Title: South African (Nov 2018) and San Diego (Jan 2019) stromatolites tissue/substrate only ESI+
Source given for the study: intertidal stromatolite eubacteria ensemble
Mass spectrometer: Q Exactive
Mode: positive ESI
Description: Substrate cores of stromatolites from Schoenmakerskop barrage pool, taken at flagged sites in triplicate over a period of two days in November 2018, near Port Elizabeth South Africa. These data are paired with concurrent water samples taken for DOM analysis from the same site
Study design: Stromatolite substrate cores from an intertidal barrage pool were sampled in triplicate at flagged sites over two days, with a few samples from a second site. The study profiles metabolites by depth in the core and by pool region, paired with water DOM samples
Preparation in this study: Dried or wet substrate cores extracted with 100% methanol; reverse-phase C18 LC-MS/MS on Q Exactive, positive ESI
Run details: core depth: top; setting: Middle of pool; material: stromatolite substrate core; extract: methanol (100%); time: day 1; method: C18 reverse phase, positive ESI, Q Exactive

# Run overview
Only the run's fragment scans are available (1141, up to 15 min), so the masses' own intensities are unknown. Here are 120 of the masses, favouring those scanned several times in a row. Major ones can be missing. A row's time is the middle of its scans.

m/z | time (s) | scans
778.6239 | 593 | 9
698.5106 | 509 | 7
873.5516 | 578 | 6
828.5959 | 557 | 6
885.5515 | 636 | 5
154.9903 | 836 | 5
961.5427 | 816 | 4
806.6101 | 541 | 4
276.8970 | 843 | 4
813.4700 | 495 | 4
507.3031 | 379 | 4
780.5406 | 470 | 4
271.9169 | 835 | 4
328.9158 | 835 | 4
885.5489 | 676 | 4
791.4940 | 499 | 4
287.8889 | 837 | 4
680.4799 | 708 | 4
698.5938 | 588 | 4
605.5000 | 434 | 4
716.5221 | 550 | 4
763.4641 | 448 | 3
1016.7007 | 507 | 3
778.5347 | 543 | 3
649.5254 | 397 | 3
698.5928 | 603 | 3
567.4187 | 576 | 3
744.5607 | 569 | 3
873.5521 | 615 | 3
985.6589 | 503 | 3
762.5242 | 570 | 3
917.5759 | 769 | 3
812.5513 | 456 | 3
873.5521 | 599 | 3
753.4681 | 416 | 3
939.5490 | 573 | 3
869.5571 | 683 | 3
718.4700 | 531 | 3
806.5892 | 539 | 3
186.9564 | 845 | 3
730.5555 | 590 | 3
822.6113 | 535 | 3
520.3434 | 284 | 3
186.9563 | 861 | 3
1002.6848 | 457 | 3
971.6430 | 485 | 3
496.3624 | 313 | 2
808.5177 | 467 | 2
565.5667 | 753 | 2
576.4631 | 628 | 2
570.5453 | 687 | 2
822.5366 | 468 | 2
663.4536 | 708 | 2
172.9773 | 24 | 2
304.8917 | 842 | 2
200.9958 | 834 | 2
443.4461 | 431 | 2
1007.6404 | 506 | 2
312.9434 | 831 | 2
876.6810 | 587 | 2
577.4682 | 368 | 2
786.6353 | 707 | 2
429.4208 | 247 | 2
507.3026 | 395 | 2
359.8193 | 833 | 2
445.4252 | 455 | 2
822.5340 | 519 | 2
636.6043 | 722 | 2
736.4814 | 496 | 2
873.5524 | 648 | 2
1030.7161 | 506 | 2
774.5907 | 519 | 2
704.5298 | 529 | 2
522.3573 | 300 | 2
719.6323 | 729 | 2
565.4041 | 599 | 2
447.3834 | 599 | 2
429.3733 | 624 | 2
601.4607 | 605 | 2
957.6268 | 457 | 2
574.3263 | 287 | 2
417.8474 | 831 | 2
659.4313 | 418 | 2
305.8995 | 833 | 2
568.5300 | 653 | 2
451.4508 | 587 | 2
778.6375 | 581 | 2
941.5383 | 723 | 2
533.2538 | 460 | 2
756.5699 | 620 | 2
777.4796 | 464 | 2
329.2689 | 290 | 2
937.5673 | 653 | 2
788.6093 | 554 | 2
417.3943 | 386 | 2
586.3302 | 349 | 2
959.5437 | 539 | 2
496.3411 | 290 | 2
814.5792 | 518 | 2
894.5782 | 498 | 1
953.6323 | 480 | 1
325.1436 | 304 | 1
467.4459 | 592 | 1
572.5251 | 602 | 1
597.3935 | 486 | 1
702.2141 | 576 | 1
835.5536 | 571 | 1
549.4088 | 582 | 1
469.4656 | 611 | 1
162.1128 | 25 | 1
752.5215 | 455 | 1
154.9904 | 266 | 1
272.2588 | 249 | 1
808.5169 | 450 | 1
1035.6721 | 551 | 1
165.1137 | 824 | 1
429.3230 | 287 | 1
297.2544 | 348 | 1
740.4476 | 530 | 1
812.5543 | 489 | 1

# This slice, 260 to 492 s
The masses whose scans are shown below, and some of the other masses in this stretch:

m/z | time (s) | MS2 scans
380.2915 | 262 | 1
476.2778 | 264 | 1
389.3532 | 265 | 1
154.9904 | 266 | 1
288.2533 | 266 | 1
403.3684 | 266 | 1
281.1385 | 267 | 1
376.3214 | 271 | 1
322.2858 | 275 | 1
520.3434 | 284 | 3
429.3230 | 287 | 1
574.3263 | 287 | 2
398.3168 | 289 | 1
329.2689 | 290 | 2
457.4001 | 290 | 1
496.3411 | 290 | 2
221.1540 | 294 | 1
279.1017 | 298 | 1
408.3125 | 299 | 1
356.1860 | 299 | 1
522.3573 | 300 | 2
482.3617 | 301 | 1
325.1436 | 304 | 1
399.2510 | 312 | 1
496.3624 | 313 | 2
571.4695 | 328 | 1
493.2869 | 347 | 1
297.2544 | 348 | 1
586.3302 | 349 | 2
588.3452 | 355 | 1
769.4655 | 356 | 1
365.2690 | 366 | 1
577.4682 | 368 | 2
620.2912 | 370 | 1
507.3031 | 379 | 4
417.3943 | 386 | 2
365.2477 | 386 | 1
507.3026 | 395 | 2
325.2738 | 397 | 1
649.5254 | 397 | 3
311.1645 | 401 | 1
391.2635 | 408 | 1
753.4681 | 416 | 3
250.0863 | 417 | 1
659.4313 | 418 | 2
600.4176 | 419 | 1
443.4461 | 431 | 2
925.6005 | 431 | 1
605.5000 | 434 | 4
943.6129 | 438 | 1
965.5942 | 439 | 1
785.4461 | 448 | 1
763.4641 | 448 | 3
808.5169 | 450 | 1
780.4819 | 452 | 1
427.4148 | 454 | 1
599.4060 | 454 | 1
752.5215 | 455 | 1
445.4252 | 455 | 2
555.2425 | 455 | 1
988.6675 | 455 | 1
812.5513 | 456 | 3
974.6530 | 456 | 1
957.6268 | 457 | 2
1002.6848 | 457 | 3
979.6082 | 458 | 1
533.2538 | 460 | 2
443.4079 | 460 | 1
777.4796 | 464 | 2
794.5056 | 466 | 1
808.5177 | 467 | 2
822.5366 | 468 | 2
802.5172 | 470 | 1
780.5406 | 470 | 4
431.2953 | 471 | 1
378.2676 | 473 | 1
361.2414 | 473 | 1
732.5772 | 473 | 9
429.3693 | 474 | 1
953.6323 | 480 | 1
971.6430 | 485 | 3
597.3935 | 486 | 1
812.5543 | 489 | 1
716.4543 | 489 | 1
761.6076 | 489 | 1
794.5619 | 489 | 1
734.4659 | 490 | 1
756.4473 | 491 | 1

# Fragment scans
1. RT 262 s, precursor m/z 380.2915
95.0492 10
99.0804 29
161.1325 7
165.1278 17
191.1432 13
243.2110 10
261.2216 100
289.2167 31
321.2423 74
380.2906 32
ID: Small ions: 165.1278 C11H17O+, 161.1325 C12H17+, 99.0804 C6H11O+, 95.0492 C6H7O+.

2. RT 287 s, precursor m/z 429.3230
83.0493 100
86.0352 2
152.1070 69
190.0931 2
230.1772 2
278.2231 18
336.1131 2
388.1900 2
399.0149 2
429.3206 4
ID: Candidate ion formulas, none certain: C25H41N4O2+ 0.63. Top candidate: [M+H]+ of C25H40N4O2. If C25H41N4O2+: peaks explained: 278.2231 C16H28N3O+, 152.1070 C9H14NO+, 83.0493 C5H7O+.

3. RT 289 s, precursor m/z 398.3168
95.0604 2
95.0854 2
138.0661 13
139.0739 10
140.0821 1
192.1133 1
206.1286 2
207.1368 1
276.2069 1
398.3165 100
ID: Candidate ion formulas, none certain: C25H40N3O+ 0.87. Top candidate: [M+H]+ of C25H39N3O. If C25H40N3O+: fragment formulas: 276.2069 C16H26N3O+, 206.1286 C11H16N3O+, 192.1133 C10H14N3O+, 140.0821 C6H10N3O+, 138.0661 C6H8N3O+, 95.0854 C7H11+, 95.0604 C5H7N2+.

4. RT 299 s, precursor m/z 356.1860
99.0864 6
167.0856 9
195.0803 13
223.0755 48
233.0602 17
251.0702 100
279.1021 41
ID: Ion C21H26NO4+, likely [M+NH4]+ of C21H22O4; structure open. Some main peaks are unassigned, so the spectrum may be mixed.

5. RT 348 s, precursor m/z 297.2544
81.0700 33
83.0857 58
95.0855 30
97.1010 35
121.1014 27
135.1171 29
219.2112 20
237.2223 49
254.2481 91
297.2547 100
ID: Precursor loses HNCO to 254.2481. Small ions: 135.1171 C10H15+, 121.1014 C9H13+, 97.1010 C7H13+, 95.0855 C7H11+, 83.0857 C6H11+, 81.0700 C6H9+. Candidate ion formulas, none certain: C17H33N2O2+ 0.49.

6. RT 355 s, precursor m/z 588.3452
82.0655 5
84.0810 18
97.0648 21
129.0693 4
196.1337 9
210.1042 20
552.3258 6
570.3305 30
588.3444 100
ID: Small ions: 97.0648 C6H9O+, 84.0810 C5H10N+, 82.0655 C5H8N+.

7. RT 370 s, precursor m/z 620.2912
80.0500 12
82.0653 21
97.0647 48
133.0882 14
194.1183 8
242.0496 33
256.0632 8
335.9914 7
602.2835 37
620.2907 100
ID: Small ions: 97.0647 C6H9O+, 82.0653 C5H8N+, 80.0500 C5H6N+.

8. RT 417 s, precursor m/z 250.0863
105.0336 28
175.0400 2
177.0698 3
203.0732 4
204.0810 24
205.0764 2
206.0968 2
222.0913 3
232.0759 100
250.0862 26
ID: [M+H]+ of C16H11NO2; best candidate, uncertain: 2-Cyano-3,3-diphenylacrylic acid, N#CC(C(=O)O)=C(c1ccccc1)c1ccccc1.
Peaks:
  105.0336 C7H5O+ (C9H7NO lost)
  204.0810 C15H10N+ (CH2O2 lost)
  232.0759 C16H10NO+ (H2O lost)
  250.0862 precursor
Structure candidates for C16H11NO2 [M+H]+, most likely first:
  2-Cyano-3,3-diphenylacrylic acid, N#CC(C(=O)O)=C(c1ccccc1)c1ccccc1 68%
  none of these 32%

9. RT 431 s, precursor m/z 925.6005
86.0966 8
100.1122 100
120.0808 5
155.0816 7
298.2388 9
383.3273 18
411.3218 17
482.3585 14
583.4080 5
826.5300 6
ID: Small ions: 155.0816 C7H11N2O2+, 120.0808 C8H10N+, 100.1122 C6H14N+, 86.0966 C5H12N+.

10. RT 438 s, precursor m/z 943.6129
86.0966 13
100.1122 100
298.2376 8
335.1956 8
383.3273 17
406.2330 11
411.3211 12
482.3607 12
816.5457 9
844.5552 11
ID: Small ions: 100.1122 C6H14N+, 86.0966 C5H12N+.

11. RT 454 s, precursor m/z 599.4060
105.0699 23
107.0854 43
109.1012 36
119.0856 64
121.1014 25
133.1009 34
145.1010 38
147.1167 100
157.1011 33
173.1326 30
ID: Small ions: 173.1326 C13H17+, 157.1011 C12H13+, 147.1167 C11H15+, 145.1010 C11H13+, 133.1009 C10H13+, 121.1014 C9H13+, 119.0856 C9H11+, 109.1012 C8H13+, 107.0854 C8H11+, 105.0699 C8H9+.

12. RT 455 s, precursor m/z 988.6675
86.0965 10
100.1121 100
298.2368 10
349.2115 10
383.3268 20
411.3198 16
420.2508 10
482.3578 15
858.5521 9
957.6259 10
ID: Small ions: 100.1121 C6H14N+, 86.0965 C5H12N+.

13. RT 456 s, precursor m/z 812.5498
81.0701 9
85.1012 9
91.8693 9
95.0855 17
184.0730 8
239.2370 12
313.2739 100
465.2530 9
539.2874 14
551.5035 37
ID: Small ions: 95.0855 C7H11+, 85.1012 C6H13+, 81.0701 C6H9+.

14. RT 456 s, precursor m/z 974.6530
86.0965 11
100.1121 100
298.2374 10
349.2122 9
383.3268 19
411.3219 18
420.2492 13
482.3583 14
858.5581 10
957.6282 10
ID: Ion formula probably C51H88N7O11+. This ion alone may not settle the call.
Peaks:
  86.0965 C5H12N+
  100.1121 C6H14N+
  298.2374 C17H32NO3+
  349.2122 C19H29N2O4+
  383.3268 C22H43N2O3+
  420.2492 C22H34N3O5+
  482.3583 C26H48N3O5+
  858.5581 C46H76N5O10+ (C5H12N2O lost)
  957.6282 C51H85N6O11+ (NH3 lost)

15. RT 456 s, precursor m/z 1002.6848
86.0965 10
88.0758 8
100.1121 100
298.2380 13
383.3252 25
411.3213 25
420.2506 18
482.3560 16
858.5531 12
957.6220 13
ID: Small ions: 100.1121 C6H14N+, 88.0758 C4H10NO+, 86.0965 C5H12N+.

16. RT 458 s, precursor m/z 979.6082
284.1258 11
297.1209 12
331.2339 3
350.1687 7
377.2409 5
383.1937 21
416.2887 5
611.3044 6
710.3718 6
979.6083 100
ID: Ion C51H84N6NaO11+, likely [M+Na]+ of C51H84N6O11; structure open. This ion alone may not settle the call.
Peaks:
  284.1258 C15H19NNaO3+
  297.1209 C15H18N2NaO3+
  331.2339 C15H31N4O4+
  350.1687 C15H25N3NaO5+
  416.2887 C22H39N3NaO3+
  710.3718 C35H53N5NaO9+
  979.6083 precursor

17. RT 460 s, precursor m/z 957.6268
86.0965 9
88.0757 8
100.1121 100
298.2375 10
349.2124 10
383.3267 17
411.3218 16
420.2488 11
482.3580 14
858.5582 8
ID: Elutes with scan 16, and together they fit one molecule, C51H84N6O11, as [M+Na]+ there and [M+H]+ here. That would make the ion C51H85N6O11+.
Peaks:
  86.0965 C5H12N+
  88.0757 C4H10NO+
  100.1121 C6H14N+
  298.2375 C17H32NO3+
  349.2124 C19H29N2O4+
  383.3267 C22H43N2O3+
  411.3218 C23H43N2O4+
  420.2488 C22H34N3O5+
  858.5582 C46H76N5O10+ (C5H9NO lost)

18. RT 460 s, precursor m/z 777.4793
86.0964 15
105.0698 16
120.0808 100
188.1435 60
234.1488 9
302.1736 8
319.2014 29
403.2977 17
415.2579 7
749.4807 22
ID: Ion C44H65N4O8+, likely [M+H]+ of C44H64N4O8; structure open. Class: Peptidomimetics.
Peaks:
  86.0964 C5H12N+
  105.0698 C8H9+
  120.0808 C8H10N+
  188.1435 C13H18N+
  234.1488 C14H20NO2+
  319.2014 C18H27N2O3+
  403.2977 C27H37N3+•
  415.2579 C24H35N2O4+

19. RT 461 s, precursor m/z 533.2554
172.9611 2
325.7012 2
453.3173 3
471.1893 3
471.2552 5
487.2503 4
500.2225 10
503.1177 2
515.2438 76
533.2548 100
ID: Ion C33H33N4O3+, likely [M+H]+ of C33H32N4O3; structure open.
Peaks:
  471.2552 C32H31N4+ (CH2O3 lost)
  487.2503 C32H31N4O+ (CH2O2 lost)
  500.2225 C32H28N4O2+•
  515.2438 C33H31N4O2+ (H2O lost)
  533.2548 precursor

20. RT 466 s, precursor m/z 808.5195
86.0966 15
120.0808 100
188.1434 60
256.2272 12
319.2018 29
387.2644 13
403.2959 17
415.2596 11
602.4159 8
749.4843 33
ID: Small ions: 120.0808 C8H10N+, 86.0966 C5H12N+.

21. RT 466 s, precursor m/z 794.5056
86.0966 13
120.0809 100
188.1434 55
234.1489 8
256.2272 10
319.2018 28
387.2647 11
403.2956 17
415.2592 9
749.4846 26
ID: Elutes with scan 18, and together they fit one molecule, C44H64N4O8, as [M+H]+ there and [M+NH4]+ here. The ion is then C44H68N5O8+.
Peaks:
  86.0966 C5H12N+
  120.0809 C8H10N+
  188.1434 C13H18N+
  234.1489 C14H20NO2+
  256.2272 C15H30NO2+
  319.2018 C18H27N2O3+
  387.2647 C23H35N2O3+
  403.2956 C24H39N2O3+
  415.2592 C24H35N2O4+
  749.4846 C43H65N4O7+ (CH3NO lost)

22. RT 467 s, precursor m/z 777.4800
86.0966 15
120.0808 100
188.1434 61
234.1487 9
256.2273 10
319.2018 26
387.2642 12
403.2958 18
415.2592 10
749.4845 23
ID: Ion C44H65N4O8+, likely [M+H]+ of C44H64N4O8; structure open.
Peaks:
  86.0966 C5H12N+
  120.0808 C8H10N+
  188.1434 C13H18N+
  234.1487 C14H20NO2+
  256.2273 C15H30NO2+
  319.2018 C18H27N2O3+
  387.2642 C23H35N2O3+
  403.2958 C24H39N2O3+
  415.2592 C24H35N2O4+
  749.4845 C43H65N4O7+ (CO lost)

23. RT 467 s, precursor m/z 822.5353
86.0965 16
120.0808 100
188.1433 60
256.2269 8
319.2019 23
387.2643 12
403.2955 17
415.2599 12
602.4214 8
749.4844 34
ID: Small ions: 120.0808 C8H10N+, 86.0965 C5H12N+.

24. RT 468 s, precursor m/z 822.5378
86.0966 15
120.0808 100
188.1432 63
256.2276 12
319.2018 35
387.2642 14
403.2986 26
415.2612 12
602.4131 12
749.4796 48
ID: Small ions: 120.0808 C8H10N+, 86.0966 C5H12N+.

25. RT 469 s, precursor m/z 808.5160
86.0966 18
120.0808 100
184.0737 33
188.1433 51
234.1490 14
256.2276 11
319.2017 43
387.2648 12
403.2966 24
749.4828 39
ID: Small ions: 120.0808 C8H10N+, 86.0966 C5H12N+.

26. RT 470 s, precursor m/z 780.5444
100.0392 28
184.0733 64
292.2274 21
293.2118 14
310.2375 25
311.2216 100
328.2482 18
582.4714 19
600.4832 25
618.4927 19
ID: Precursor loses C6H10O5 to 618.4927. Small ions: 100.0392 C4H6NO2+.

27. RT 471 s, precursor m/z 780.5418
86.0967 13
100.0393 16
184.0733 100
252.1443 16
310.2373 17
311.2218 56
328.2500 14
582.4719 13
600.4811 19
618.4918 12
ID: Small ions: 100.0393 C4H6NO2+, 86.0967 C5H12N+.

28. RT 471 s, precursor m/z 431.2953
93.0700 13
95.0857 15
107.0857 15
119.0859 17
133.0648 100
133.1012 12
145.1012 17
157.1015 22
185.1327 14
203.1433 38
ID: Ion C30H39O2+, likely [M+H]+ of C30H38O2; structure open.
Peaks:
  93.0700 C7H9+
  95.0857 C7H11+
  107.0857 C8H11+
  119.0859 C9H11+
  133.0648 C9H9O+
  133.1012 C10H13+
  145.1012 C11H13+
  157.1015 C12H13+
  185.1327 C14H17+
  203.1433 C14H19O+
Structure candidates for C30H38O2 [M+H]+, most likely first:
  CC(C=O)=CC=CC(C)=CC=CC=C(C)C=CC=C(C)C=CC1=C(C)C(=O)CCC1(C)C (in silico) 14%
  none of these 86%

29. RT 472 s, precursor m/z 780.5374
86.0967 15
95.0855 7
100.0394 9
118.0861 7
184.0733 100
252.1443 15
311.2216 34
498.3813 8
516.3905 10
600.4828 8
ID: Small ions: 118.0861 C5H12NO2+, 100.0394 C4H6NO2+, 95.0855 C7H11+, 86.0967 C5H12N+.

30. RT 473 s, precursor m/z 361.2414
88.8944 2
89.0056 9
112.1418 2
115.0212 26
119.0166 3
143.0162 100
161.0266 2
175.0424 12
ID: [M+H]+ of C19H36O4S; a weak lead is methyl 3-(3-dodecoxy-3-oxopropyl)sulfanylpropanoate, CCCCCCCCCCCCOC(=O)CCSCCC(=O)OC or something close to it.
Peaks:
  89.0056 C3H5OS+
  115.0212 C5H7OS+
  143.0162 C6H7O2S+
  175.0424 C7H11O3S+ (C12H26O lost)

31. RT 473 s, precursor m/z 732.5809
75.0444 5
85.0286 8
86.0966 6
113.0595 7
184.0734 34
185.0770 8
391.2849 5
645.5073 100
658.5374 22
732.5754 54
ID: Small ions: 113.0595 C6H9O2+, 86.0966 C5H12N+, 85.0286 C4H5O2+, 75.0444 C3H7O2+.

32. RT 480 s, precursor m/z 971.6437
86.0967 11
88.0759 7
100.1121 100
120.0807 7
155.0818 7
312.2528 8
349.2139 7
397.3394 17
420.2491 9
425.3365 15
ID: Small ions: 155.0818 C7H11N2O2+, 120.0807 C8H10N+, 100.1121 C6H14N+, 88.0759 C4H10NO+, 86.0967 C5H12N+.

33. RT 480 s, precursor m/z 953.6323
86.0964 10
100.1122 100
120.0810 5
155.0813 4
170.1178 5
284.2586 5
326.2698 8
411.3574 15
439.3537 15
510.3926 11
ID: Small ions: 170.1178 C9H16NO2+, 120.0810 C8H10N+, 100.1122 C6H14N+, 86.0964 C5H12N+.

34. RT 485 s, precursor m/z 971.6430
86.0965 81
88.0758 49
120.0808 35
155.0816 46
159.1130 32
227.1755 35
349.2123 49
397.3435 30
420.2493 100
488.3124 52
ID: Small ions: 159.1130 C7H15N2O2+, 155.0816 C7H11N2O2+, 120.0808 C8H10N+, 88.0758 C4H10NO+, 86.0965 C5H12N+.

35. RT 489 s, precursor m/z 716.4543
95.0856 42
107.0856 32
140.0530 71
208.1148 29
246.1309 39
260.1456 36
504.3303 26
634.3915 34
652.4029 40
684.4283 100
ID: Precursor loses CH4O to 684.4283. Small ions: 107.0856 C8H11+, 95.0856 C7H11+.

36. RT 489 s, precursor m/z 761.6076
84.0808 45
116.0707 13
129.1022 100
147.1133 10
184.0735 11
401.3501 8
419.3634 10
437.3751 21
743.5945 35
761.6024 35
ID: Small ions: 147.1133 C6H15N2O2+, 129.1022 C6H13N2O+, 116.0707 C5H10NO2+, 84.0808 C5H10N+.

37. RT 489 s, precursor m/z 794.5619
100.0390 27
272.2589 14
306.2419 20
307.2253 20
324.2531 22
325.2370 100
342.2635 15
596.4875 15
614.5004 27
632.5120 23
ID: Small ions: 100.0390 C4H6NO2+.

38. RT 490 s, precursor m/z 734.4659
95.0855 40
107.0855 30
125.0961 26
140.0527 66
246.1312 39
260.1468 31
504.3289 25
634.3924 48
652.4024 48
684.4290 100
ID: Small ions: 125.0961 C8H13O+, 107.0855 C8H11+, 95.0855 C7H11+. Candidate ion formulas, none certain: C41H68NO8S+ 0.10.

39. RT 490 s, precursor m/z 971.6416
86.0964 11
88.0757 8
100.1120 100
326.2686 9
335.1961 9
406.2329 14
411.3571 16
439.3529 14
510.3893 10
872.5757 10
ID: Small ions: 100.1120 C6H14N+, 88.0757 C4H10NO+, 86.0964 C5H12N+.

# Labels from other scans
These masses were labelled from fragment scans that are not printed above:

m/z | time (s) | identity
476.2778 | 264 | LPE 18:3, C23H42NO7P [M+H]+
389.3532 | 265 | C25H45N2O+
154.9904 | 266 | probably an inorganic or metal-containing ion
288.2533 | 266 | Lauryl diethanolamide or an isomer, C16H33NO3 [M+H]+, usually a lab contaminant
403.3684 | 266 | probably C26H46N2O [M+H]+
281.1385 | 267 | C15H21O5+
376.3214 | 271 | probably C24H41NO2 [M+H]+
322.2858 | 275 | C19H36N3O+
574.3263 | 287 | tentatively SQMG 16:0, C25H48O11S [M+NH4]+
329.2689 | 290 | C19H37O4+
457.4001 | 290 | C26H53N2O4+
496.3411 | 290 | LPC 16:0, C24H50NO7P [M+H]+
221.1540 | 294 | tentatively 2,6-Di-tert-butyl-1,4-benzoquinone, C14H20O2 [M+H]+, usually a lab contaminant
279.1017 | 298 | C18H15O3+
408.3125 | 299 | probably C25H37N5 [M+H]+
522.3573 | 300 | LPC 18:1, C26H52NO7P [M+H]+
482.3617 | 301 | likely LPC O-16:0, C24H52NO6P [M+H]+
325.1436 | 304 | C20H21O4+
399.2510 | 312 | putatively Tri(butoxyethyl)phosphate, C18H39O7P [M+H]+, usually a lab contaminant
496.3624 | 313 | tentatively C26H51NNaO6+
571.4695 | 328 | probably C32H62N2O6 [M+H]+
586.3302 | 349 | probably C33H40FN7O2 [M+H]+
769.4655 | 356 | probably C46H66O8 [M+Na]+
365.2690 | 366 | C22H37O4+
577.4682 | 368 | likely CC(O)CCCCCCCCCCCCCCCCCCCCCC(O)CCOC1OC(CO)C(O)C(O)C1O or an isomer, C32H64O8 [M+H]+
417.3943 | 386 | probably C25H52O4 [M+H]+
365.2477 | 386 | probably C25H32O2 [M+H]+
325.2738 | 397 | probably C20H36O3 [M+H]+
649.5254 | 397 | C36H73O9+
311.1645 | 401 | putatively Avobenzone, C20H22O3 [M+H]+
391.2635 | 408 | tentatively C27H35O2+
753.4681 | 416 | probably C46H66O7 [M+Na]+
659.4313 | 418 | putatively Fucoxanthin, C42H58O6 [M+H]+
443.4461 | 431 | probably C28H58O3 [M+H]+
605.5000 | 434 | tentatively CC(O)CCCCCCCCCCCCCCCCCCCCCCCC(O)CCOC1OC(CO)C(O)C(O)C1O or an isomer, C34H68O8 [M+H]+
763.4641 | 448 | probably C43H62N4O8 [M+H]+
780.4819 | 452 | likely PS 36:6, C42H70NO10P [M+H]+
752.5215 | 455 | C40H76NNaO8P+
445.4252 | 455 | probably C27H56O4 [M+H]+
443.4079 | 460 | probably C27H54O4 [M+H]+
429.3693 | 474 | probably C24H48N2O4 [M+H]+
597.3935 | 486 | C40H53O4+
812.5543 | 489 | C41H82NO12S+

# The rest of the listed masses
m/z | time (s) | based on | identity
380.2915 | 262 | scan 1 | unassigned
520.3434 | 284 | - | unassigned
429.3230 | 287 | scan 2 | unassigned
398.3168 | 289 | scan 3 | unassigned
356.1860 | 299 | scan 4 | probably C21H22O4 [M+NH4]+ (the spectrum may be mixed)
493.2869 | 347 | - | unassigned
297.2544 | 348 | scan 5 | unassigned
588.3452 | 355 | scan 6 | unassigned
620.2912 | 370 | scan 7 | unassigned
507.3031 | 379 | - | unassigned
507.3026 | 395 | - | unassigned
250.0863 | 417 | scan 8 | tentatively 2-Cyano-3,3-diphenylacrylic acid, C16H11NO2 [M+H]+
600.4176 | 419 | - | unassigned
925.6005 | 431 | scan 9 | unassigned
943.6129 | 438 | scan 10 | unassigned
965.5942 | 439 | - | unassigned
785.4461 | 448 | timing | probably [M+Na]+ of the molecule that gives 763.4641 (C43H62N4O8)
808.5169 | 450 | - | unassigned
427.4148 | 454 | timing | probably [M+H-H2O]+ of the molecule that gives 445.4252 (C27H56O4)
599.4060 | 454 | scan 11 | unassigned
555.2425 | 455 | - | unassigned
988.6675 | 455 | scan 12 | unassigned
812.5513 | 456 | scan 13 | unassigned
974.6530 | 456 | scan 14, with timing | probably [M+NH4]+ of the molecule that gives 957.6268 (C51H84N6O11)
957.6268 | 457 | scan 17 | probably C51H84N6O11 [M+H]+
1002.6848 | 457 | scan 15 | unassigned
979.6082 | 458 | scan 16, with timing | probably [M+Na]+ of the molecule that gives 957.6268 (C51H84N6O11)
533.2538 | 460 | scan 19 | probably C33H32N4O3 [M+H]+
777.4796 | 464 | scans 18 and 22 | probably C44H64N4O8 [M+H]+
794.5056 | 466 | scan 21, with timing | probably [M+NH4]+ of the molecule that gives 777.4796 (C44H64N4O8)
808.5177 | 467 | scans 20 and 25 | unassigned
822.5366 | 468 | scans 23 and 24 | unassigned
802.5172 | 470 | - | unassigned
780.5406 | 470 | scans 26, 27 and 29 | unassigned
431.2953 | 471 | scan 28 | probably C30H38O2 [M+H]+
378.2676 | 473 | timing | probably [M+NH4]+ of the molecule that gives 361.2414 (C19H36O4S), usually a lab contaminant
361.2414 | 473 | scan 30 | tentatively methyl 3-(3-dodecoxy-3-oxopropyl)sulfanylpropanoate or an isomer, C19H36O4S [M+H]+, usually a lab contaminant
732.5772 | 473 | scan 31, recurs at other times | unassigned (perhaps background, or a peak's tail)
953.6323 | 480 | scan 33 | unassigned
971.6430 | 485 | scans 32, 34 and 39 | unassigned
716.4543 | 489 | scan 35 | unassigned
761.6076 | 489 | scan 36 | unassigned
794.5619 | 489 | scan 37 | unassigned
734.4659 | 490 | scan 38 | unassigned
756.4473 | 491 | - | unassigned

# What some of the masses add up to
- At 448 s, 2 masses probably come from one molecule, C43H62N4O8: 763.4641 [M+H]+ and 785.4461 [M+Na]+.
- At 455 s, 2 masses probably come from one molecule, C27H56O4: 445.4252 [M+H]+ and 427.4148 [M+H-H2O]+.
- At 457 s, 3 masses probably come from one molecule, C51H84N6O11: 957.6268 [M+H]+, 979.6082 [M+Na]+ and 974.6530 [M+NH4]+.
- At 464 s, 2 masses probably come from one molecule, C44H64N4O8: 777.4796 [M+H]+ and 794.5056 [M+NH4]+.
- At 473 s, 2 masses probably come from one molecule, tentatively methyl 3-(3-dodecoxy-3-oxopropyl)sulfanylpropanoate or an isomer (C19H36O4S), usually a lab contaminant: 361.2414 [M+H]+ and 378.2676 [M+NH4]+.